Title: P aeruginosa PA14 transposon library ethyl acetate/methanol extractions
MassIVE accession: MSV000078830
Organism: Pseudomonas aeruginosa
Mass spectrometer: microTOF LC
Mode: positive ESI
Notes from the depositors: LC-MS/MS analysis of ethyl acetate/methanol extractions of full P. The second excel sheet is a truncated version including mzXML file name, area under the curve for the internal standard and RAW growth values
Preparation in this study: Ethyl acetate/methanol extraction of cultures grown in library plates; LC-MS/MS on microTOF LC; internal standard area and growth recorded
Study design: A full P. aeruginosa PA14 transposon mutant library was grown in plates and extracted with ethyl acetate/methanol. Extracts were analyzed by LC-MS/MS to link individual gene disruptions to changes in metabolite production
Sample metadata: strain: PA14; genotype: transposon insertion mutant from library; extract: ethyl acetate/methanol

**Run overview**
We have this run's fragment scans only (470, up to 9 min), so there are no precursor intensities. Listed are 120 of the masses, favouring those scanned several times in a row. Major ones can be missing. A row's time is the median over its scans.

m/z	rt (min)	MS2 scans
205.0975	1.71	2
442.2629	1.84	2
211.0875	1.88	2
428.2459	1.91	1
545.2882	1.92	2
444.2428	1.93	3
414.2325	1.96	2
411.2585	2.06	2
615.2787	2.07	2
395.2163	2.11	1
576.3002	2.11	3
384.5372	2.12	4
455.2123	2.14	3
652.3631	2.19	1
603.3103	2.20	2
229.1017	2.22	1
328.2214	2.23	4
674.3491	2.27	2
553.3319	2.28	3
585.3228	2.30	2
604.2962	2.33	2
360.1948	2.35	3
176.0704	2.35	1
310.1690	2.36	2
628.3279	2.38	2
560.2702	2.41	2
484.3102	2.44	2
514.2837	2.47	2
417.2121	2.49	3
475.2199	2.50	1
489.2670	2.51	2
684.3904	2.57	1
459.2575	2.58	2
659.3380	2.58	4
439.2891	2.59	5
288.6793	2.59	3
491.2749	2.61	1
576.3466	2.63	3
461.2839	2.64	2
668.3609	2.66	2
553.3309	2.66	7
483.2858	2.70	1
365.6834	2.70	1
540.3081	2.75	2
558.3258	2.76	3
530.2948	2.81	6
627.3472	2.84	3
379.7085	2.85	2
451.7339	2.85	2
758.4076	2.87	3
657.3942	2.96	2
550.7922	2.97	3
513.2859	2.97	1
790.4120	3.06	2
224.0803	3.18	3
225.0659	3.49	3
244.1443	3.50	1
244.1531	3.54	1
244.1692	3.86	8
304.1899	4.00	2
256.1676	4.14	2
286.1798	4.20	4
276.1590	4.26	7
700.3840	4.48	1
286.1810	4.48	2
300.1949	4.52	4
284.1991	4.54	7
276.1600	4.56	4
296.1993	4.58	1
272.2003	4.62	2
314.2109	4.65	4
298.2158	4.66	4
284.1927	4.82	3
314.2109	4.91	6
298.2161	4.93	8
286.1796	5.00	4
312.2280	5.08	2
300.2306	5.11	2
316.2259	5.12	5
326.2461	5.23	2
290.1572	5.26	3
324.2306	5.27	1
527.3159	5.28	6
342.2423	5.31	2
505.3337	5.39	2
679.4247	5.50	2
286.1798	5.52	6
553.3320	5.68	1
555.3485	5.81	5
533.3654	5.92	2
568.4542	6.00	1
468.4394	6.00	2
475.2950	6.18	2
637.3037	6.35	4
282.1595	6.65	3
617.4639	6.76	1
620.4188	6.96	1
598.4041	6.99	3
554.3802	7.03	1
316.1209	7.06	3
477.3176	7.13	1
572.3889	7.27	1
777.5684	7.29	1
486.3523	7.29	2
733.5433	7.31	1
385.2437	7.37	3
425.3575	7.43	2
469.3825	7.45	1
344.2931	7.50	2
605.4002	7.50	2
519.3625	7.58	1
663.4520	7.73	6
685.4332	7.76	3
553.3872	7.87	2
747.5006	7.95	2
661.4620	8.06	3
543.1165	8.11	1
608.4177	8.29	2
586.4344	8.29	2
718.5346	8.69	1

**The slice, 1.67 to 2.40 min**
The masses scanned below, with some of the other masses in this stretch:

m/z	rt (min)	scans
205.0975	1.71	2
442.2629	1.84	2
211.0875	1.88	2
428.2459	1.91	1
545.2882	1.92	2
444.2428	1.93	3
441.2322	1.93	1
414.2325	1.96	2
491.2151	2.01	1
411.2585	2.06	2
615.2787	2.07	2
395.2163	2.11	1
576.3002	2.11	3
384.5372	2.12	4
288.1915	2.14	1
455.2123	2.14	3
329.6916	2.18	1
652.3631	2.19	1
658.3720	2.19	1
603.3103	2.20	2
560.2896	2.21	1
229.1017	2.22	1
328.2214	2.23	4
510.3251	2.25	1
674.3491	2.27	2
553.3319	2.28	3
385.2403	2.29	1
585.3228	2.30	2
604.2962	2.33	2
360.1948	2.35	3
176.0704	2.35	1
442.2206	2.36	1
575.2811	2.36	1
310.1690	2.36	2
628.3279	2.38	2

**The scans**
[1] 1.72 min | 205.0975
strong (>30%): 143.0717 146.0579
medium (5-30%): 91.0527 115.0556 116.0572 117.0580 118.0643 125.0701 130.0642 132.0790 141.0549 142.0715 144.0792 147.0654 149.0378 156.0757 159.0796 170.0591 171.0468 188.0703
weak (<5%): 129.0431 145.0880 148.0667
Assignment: [M+H]+ of C11H12N2O2; best candidate, uncertain: Tryptophan, NC(Cc1c[nH]c2ccccc12)C(=O)O. Estimated probability 0.69. Class: Indoles and derivatives.
Structure candidates for C11H12N2O2 [M+H]+, most likely first: Tryptophan, NC(Cc1c[nH]c2ccccc12)C(=O)O 0.69; not listed 0.31
Peak formulas, by exact mass: m/z 91.0527 C7H7+; m/z 115.0556 C9H7+; m/z 118.0643 C8H8N+; m/z 125.0701 C6H9N2O+; m/z 129.0431 C8H5N2+; m/z 130.0642 C9H8N+; m/z 132.0790 C9H10N+; m/z 144.0792 C10H10N+; m/z 170.0591 C11H8NO+; m/z 188.0703 C11H10NO2+

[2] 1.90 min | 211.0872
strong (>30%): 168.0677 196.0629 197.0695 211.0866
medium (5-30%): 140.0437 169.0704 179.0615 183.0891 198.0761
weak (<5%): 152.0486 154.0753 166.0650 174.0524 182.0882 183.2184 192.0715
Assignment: Likely Pyocyanin, C[n+]1c2ccccc2nc2c([O-])cccc21 (C13H10N2O, [M+H]+). Estimated probability 0.87. Class: Diazanaphthalenes.
Structure candidates for C13H10N2O [M+H]+, most likely first: Pyocyanin, C[n+]1c2ccccc2nc2c([O-])cccc21 0.87; not listed 0.13
Peak formulas, by exact mass: m/z 152.0486 C11H6N+; m/z 166.0650 C12H8N+; m/z 179.0615 C12H7N2+; m/z 197.0695 C12H9N2O+; m/z 211.0866 precursor

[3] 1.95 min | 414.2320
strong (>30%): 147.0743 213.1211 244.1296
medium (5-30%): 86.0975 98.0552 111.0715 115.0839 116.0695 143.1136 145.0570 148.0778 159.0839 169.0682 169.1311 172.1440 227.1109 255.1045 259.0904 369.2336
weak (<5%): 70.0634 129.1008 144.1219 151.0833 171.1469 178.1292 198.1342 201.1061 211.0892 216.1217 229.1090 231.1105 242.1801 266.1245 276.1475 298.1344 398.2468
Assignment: Best ion formula, uncertain: C18H32N5O6+. A better scan would help confirm this. Estimated probability 0.53.
Peak formulas, by exact mass: m/z 86.0975 C5H12N+; m/z 116.0695 C5H10NO2+; m/z 172.1440 C8H18N3O+; m/z 198.1342 C8H16N5O+; m/z 244.1296 C10H18N3O4+; m/z 259.0904 C10H15N2O6+

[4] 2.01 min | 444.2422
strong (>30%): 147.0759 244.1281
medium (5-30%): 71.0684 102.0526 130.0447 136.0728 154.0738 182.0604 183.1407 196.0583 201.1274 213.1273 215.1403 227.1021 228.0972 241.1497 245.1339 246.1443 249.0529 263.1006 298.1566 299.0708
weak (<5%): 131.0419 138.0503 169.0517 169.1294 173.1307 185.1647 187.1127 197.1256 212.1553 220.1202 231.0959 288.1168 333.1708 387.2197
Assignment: C19H34N5O7+; most likely C19H33N5O7 as [M+H]+. No structure assigned. A better scan would help confirm this. Estimated probability 0.85.
Structure candidates for C19H33N5O7 [M+H]+, most likely first: CC(C)C(NC(=O)C(N)C(C)O)C(=O)N1CCCC1C(=O)NC(CCC(N)=O)C(=O)O (in silico) 0.06; CCC(C)C(NC(=O)C(N)CO)C(=O)N1CCCC1C(=O)NC(CCC(N)=O)C(=O)O (in silico) 0.04; not listed 0.90
Peak formulas, by exact mass: m/z 147.0759 C5H11N2O3+; m/z 169.0517 C9H5N4+; m/z 173.1307 C13H17+; m/z 182.0604 C12H8NO+; m/z 185.1647 C10H21N2O+; m/z 187.1127 C13H15O+; m/z 197.1256 C5H17N4O4+; m/z 201.1274 C14H17O+; m/z 213.1273 C15H17O+; m/z 215.1403 C10H19N2O3+; m/z 227.1021 C10H15N2O4+; m/z 228.0972 C9H14N3O4+; m/z 241.1497 C7H21N4O5+; m/z 244.1281 C10H18N3O4+; m/z 246.1443 C10H20N3O4+; m/z 263.1006 C8H15N4O6+; m/z 288.1168 C11H18N3O6+; m/z 298.1566 C17H20N3O2+; m/z 387.2197 C17H31N4O6+

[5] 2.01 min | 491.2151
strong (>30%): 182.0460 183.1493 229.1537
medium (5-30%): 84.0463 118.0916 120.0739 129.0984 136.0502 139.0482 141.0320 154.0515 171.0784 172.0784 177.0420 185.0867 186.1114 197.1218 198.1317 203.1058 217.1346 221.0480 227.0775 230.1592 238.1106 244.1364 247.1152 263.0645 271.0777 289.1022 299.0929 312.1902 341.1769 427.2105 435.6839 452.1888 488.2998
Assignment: C20H35N4O8S+; most likely C20H34N4O8S as [M+H]+. No structure assigned. Estimated probability 0.87. Class: Polypeptides. A better scan would help confirm this.
Peak formulas, by exact mass: m/z 136.0502 C6H6N3O+; m/z 172.0784 C8H14NOS+; m/z 183.1493 C10H19N2O+; m/z 186.1114 C9H16NO3+; m/z 198.1317 C11H20NS+; m/z 203.1058 C13H15O2+; m/z 229.1537 C11H21N2O3+; m/z 238.1106 C9H20NO4S+; m/z 244.1364 C12H22NO2S+; m/z 271.0777 C11H15N2O4S+; m/z 289.1022 C11H17N2O7+; m/z 312.1902 C15H26N3O4+

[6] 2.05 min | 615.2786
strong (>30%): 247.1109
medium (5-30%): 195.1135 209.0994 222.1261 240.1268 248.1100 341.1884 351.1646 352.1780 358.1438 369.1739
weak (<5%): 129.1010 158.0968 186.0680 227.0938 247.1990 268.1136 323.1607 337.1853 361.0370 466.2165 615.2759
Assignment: C26H43N6O9S+; most likely C26H42N6O9S as [M+H]+. No structure assigned. A better scan would help confirm this. Estimated probability 0.87.
Structure candidates for C26H42N6O9S [M+H]+, most likely first: CSCCC(NC(=O)C1CCCN1C(=O)C(CCC(=O)O)NC(=O)C(CCCCN)NC(=O)C1CCC(=O)N1)C(=O)O (in silico) 0.17; not listed 0.83
Peak formulas, by exact mass: m/z 195.1135 C10H15N2O2+; m/z 615.2759 precursor

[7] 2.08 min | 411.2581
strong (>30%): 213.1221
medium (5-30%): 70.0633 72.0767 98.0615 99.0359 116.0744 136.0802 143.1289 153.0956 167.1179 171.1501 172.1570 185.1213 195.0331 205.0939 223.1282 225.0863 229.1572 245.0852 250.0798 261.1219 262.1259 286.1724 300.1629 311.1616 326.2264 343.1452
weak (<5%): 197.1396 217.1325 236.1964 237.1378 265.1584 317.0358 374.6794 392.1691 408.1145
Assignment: Best ion formula, uncertain: C20H35N4O5+. Estimated probability 0.52.
Structure candidates for C20H34N4O5 [M+H]+, most likely first: CC(C)C(N)C(=O)NC(C(=O)N1CCCC1C(=O)N1CCCC1C(=O)O)C(C)C 0.30; not listed 0.70
Peak formulas, by exact mass: m/z 70.0633 C4H8N+; m/z 98.0615 C5H8NO+; m/z 143.1289 C6H15N4+; m/z 167.1179 C9H15N2O+; m/z 171.1501 C9H19N2O+; m/z 197.1396 C9H17N4O+; m/z 205.0939 C6H13N4O4+; m/z 213.1221 C10H17N2O3+; m/z 217.1325 C13H17N2O+; m/z 223.1282 C8H19N2O5+; m/z 225.0863 C10H13N2O4+; m/z 236.1964 C10H26N3O3+; m/z 245.0852 C8H13N4O5+; m/z 261.1219 C9H17N4O5+; m/z 300.1629 C18H22NO3+; m/z 311.1616 C15H23N2O5+

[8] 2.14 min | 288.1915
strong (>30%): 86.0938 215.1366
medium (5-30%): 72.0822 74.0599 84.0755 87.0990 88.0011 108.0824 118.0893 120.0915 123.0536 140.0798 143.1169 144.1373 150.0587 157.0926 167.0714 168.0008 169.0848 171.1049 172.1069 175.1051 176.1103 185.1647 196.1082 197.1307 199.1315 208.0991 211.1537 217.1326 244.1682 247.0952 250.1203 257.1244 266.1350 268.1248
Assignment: Best ion formula, uncertain: C13H26N3O4+. A better scan would help confirm this. Much of the strong signal is not assigned to this ion.

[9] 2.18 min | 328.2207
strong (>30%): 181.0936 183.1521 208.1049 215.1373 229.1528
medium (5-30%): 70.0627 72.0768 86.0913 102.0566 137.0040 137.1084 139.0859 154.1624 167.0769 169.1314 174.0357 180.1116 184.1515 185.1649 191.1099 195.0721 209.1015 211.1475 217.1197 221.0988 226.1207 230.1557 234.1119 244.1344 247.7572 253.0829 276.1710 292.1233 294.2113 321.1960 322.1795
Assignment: C16H30N3O4+; most likely C16H29N3O4 as [M+H]+. No structure assigned. Much of the strong signal is not assigned to this ion.

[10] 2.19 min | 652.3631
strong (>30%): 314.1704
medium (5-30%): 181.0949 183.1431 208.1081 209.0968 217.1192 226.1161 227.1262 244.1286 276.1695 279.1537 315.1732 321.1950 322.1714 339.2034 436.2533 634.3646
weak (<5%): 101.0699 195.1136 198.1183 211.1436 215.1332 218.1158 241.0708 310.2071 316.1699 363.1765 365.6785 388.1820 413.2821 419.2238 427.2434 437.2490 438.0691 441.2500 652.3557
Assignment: C30H50N7O9+; most likely C30H49N7O9 as [M+H]+. No structure assigned. Estimated probability 0.77. Class: Polypeptides.
Structure candidates for C30H49N7O9 [M+H]+, most likely first: CC(C)CC(NC(=O)C1CCCN1C(=O)C(N)CCC(N)=O)C(=O)N1CCCC1C(=O)N1CCCC1C(=O)NC(C(=O)O)C(C)O (in silico) 0.08; CCC(C)C(NC(=O)C1CCCN1C(=O)C(N)CCC(N)=O)C(=O)N1CCCC1C(=O)N1CCCC1C(=O)NC(C(=O)O)C(C)O (in silico) 0.03; not listed 0.89
Peak formulas, by exact mass: m/z 208.1081 C10H14N3O2+; m/z 322.1714 C11H24N5O6+

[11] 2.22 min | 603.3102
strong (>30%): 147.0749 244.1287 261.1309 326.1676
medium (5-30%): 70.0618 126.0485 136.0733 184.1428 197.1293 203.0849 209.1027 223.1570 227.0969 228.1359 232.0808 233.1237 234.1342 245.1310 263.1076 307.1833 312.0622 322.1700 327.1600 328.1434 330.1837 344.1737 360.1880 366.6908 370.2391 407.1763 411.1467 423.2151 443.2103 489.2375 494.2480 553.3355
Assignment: Best ion formula, uncertain: C29H43N6O8+. Estimated probability 0.58.
Structure candidates for C29H42N6O8 [M+H]+, most likely first: CC(C)C(N)C(=O)N1CCCC1C(=O)NC(Cc1ccc(O)cc1)C(=O)N1CCCC1C(=O)NC(CCC(N)=O)C(=O)O 0.38; not listed 0.62
Peak formulas, by exact mass: m/z 197.1293 C10H17N2O2+; m/z 203.0849 C16H11+; m/z 227.0969 C5H15N4O6+; m/z 233.1237 C8H17N4O4+; m/z 244.1287 C10H18N3O4+; m/z 322.1700 C11H24N5O6+; m/z 407.1763 C20H27N2O7+; m/z 489.2375 C24H33N4O7+; m/z 494.2480 C24H36N3O8+

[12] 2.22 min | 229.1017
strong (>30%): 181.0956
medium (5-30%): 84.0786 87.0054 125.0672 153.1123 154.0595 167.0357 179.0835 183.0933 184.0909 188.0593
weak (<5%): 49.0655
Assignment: C10H17N2O2S+; most likely C10H16N2O2S as [M+H]+. No structure assigned. A better scan would help confirm this. Estimated probability 0.82.
Peak formulas, by exact mass: m/z 181.0956 C9H13N2O2+; m/z 183.0933 C9H15N2S+

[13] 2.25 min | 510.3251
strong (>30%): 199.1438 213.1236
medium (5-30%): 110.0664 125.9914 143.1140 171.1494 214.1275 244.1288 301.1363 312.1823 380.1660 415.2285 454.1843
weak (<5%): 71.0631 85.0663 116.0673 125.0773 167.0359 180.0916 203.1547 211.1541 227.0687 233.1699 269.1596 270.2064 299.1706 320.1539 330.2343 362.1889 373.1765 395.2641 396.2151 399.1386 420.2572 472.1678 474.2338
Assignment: Best ion formula, uncertain: C25H44N5O6+. A better scan would help confirm this. Estimated probability 0.67.
Structure candidates for C25H43N5O6 [M+H]+, most likely first: CC(C)C(N)C(=O)NC(C(=O)NC(C(=O)N1CCCC1C(=O)N1CCCC1C(=O)O)C(C)C)C(C)C 0.48; not listed 0.52
Peak formulas, by exact mass: m/z 85.0663 C5H9O+; m/z 171.1494 C9H19N2O+; m/z 199.1438 C10H19N2O2+; m/z 213.1236 C10H17N2O3+; m/z 244.1288 C10H18N3O4+; m/z 269.1596 C12H21N4O3+; m/z 299.1706 C13H23N4O4+; m/z 301.1363 C13H21N2O6+; m/z 312.1823 C16H26NO5+; m/z 396.2151 C19H30N3O6+

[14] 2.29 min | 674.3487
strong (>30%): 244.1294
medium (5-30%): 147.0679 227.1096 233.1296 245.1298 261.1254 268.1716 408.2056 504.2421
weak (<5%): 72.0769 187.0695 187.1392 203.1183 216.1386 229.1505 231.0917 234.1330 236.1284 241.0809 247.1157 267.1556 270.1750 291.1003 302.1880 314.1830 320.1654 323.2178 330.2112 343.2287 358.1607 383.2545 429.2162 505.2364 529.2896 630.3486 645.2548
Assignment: C32H48N7O9+; most likely C32H47N7O9 as [M+H]+. No structure assigned. A better scan would help confirm this. Estimated probability 0.89.
Structure candidates for C32H47N7O9 [M+H]+, most likely first: CC(N)C(=O)NC(C(=O)N1CCCC1C(=O)NC(Cc1ccc(O)cc1)C(=O)N1CCCC1C(=O)NC(CCC(N)=O)C(=O)O)C(C)C 0.42; not listed 0.58

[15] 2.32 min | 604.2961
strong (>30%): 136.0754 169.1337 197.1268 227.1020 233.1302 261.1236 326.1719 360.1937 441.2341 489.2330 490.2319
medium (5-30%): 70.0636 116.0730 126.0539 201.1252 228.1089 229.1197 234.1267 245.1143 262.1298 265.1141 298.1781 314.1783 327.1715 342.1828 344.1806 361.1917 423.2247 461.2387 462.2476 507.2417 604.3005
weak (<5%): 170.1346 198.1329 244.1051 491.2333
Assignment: [M+H]+ of C29H41N5O9; probably beta-casochemotide-1, CC(C)C(NC(=O)C1CCCN1C(=O)C(N)Cc1ccc(O)cc1)C(=O)NC(CCC(=O)O)C(=O)N1CCCC1C(=O)O or a near isomer. Estimated probability 0.74. Class: Polypeptides.
Peak formulas, by exact mass: m/z 70.0636 C4H8N+; m/z 126.0539 C6H8NO2+; m/z 136.0754 C8H10NO+; m/z 169.1337 C9H17N2O+; m/z 227.1020 C10H15N2O4+; m/z 234.1267 C17H16N+; m/z 261.1236 C14H17N2O3+; m/z 265.1141 C8H17N4O6+; m/z 342.1828 C19H24N3O3+; m/z 489.2330 C24H33N4O7+; m/z 507.2417 C24H35N4O8+; m/z 604.3005 precursor

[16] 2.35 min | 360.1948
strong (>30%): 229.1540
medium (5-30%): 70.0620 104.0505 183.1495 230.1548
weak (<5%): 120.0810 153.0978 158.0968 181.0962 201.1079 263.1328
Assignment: C16H30N3O4S+; most likely C16H29N3O4S as [M+H]+. No structure assigned. Estimated probability 0.88.
Structure candidates for C16H29N3O4S [M+H]+, most likely first: Met-Pro-Ile, CCC(C)C(NC(=O)C1CCCN1C(=O)C(N)CCSC)C(=O)O 0.26; Met-Pro-Leu, CSCCC(N)C(=O)N1CCCC1C(=O)NC(CC(C)C)C(=O)O 0.21; not listed 0.53
Peak formulas, by exact mass: m/z 104.0505 C7H6N+; m/z 120.0810 C8H10N+; m/z 181.0962 C9H13N2O2+; m/z 183.1495 C10H19N2O+; m/z 229.1540 C11H21N2O3+

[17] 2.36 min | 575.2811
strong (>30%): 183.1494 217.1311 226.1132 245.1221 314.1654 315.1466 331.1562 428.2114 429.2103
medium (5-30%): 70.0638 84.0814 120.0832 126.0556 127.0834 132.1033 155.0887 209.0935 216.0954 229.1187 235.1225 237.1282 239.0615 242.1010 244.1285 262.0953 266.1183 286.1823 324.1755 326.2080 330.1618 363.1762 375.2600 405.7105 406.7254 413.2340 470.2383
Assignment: Best ion formula, uncertain: C27H39N6O8+. A better scan would help confirm this. Estimated probability 0.72.
Structure candidates for C27H38N6O8 [M+H]+, most likely first: NC(=O)CCC(NC(=O)C1CCCN1C(=O)C1CCCN1C(=O)C(N)Cc1ccccc1)C(=O)NC(CO)C(=O)O 0.24; not listed 0.76
Peak formulas, by exact mass: m/z 70.0638 C4H8N+; m/z 84.0814 C5H10N+; m/z 126.0556 C6H8NO2+; m/z 132.1033 C6H14NO2+; m/z 183.1494 C10H19N2O+; m/z 209.0935 C10H13N2O3+; m/z 226.1132 C5H16N5O5+; m/z 235.1225 C16H15N2+; m/z 244.1285 C10H18N3O4+; m/z 266.1183 C17H16NO2+; m/z 286.1823 C18H24NO2+; m/z 330.1618 C9H24N5O8+; m/z 470.2383 C24H32N5O5+

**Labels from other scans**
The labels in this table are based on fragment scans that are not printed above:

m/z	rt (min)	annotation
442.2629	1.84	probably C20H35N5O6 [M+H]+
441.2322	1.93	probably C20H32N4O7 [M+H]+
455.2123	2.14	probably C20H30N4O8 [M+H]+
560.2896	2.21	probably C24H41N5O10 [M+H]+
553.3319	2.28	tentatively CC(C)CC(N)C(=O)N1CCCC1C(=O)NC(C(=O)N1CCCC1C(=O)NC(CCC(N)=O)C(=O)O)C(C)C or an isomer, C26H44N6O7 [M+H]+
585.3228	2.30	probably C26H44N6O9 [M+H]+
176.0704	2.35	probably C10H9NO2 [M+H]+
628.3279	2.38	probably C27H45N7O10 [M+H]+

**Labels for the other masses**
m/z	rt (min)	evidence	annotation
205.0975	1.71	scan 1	tentatively Tryptophan, C11H12N2O2 [M+H]+
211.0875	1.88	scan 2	likely Pyocyanin, C13H10N2O [M+H]+
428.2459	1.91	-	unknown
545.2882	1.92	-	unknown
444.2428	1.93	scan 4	probably C19H33N5O7 [M+H]+
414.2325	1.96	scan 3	tentatively C18H32N5O6+
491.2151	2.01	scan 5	probably C20H34N4O8S [M+H]+
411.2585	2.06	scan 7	tentatively C20H35N4O5+
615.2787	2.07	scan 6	probably C26H42N6O9S [M+H]+
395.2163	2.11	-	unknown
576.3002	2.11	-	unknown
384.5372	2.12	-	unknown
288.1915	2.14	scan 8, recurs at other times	tentatively C13H26N3O4+ (the spectrum may be mixed) (perhaps background, or a peak's tail)
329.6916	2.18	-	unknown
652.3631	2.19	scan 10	probably C30H49N7O9 [M+H]+
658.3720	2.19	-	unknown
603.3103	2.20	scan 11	tentatively C29H43N6O8+
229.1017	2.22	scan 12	probably C10H16N2O2S [M+H]+
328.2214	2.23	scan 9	probably C16H29N3O4 [M+H]+ (the spectrum may be mixed)
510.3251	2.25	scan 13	tentatively C25H44N5O6+
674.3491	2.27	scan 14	probably C32H47N7O9 [M+H]+
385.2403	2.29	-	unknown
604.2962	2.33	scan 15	likely beta-casochemotide-1 or an isomer, C29H41N5O9 [M+H]+
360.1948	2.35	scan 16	probably C16H29N3O4S [M+H]+
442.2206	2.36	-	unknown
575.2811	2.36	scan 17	tentatively C27H39N6O8+
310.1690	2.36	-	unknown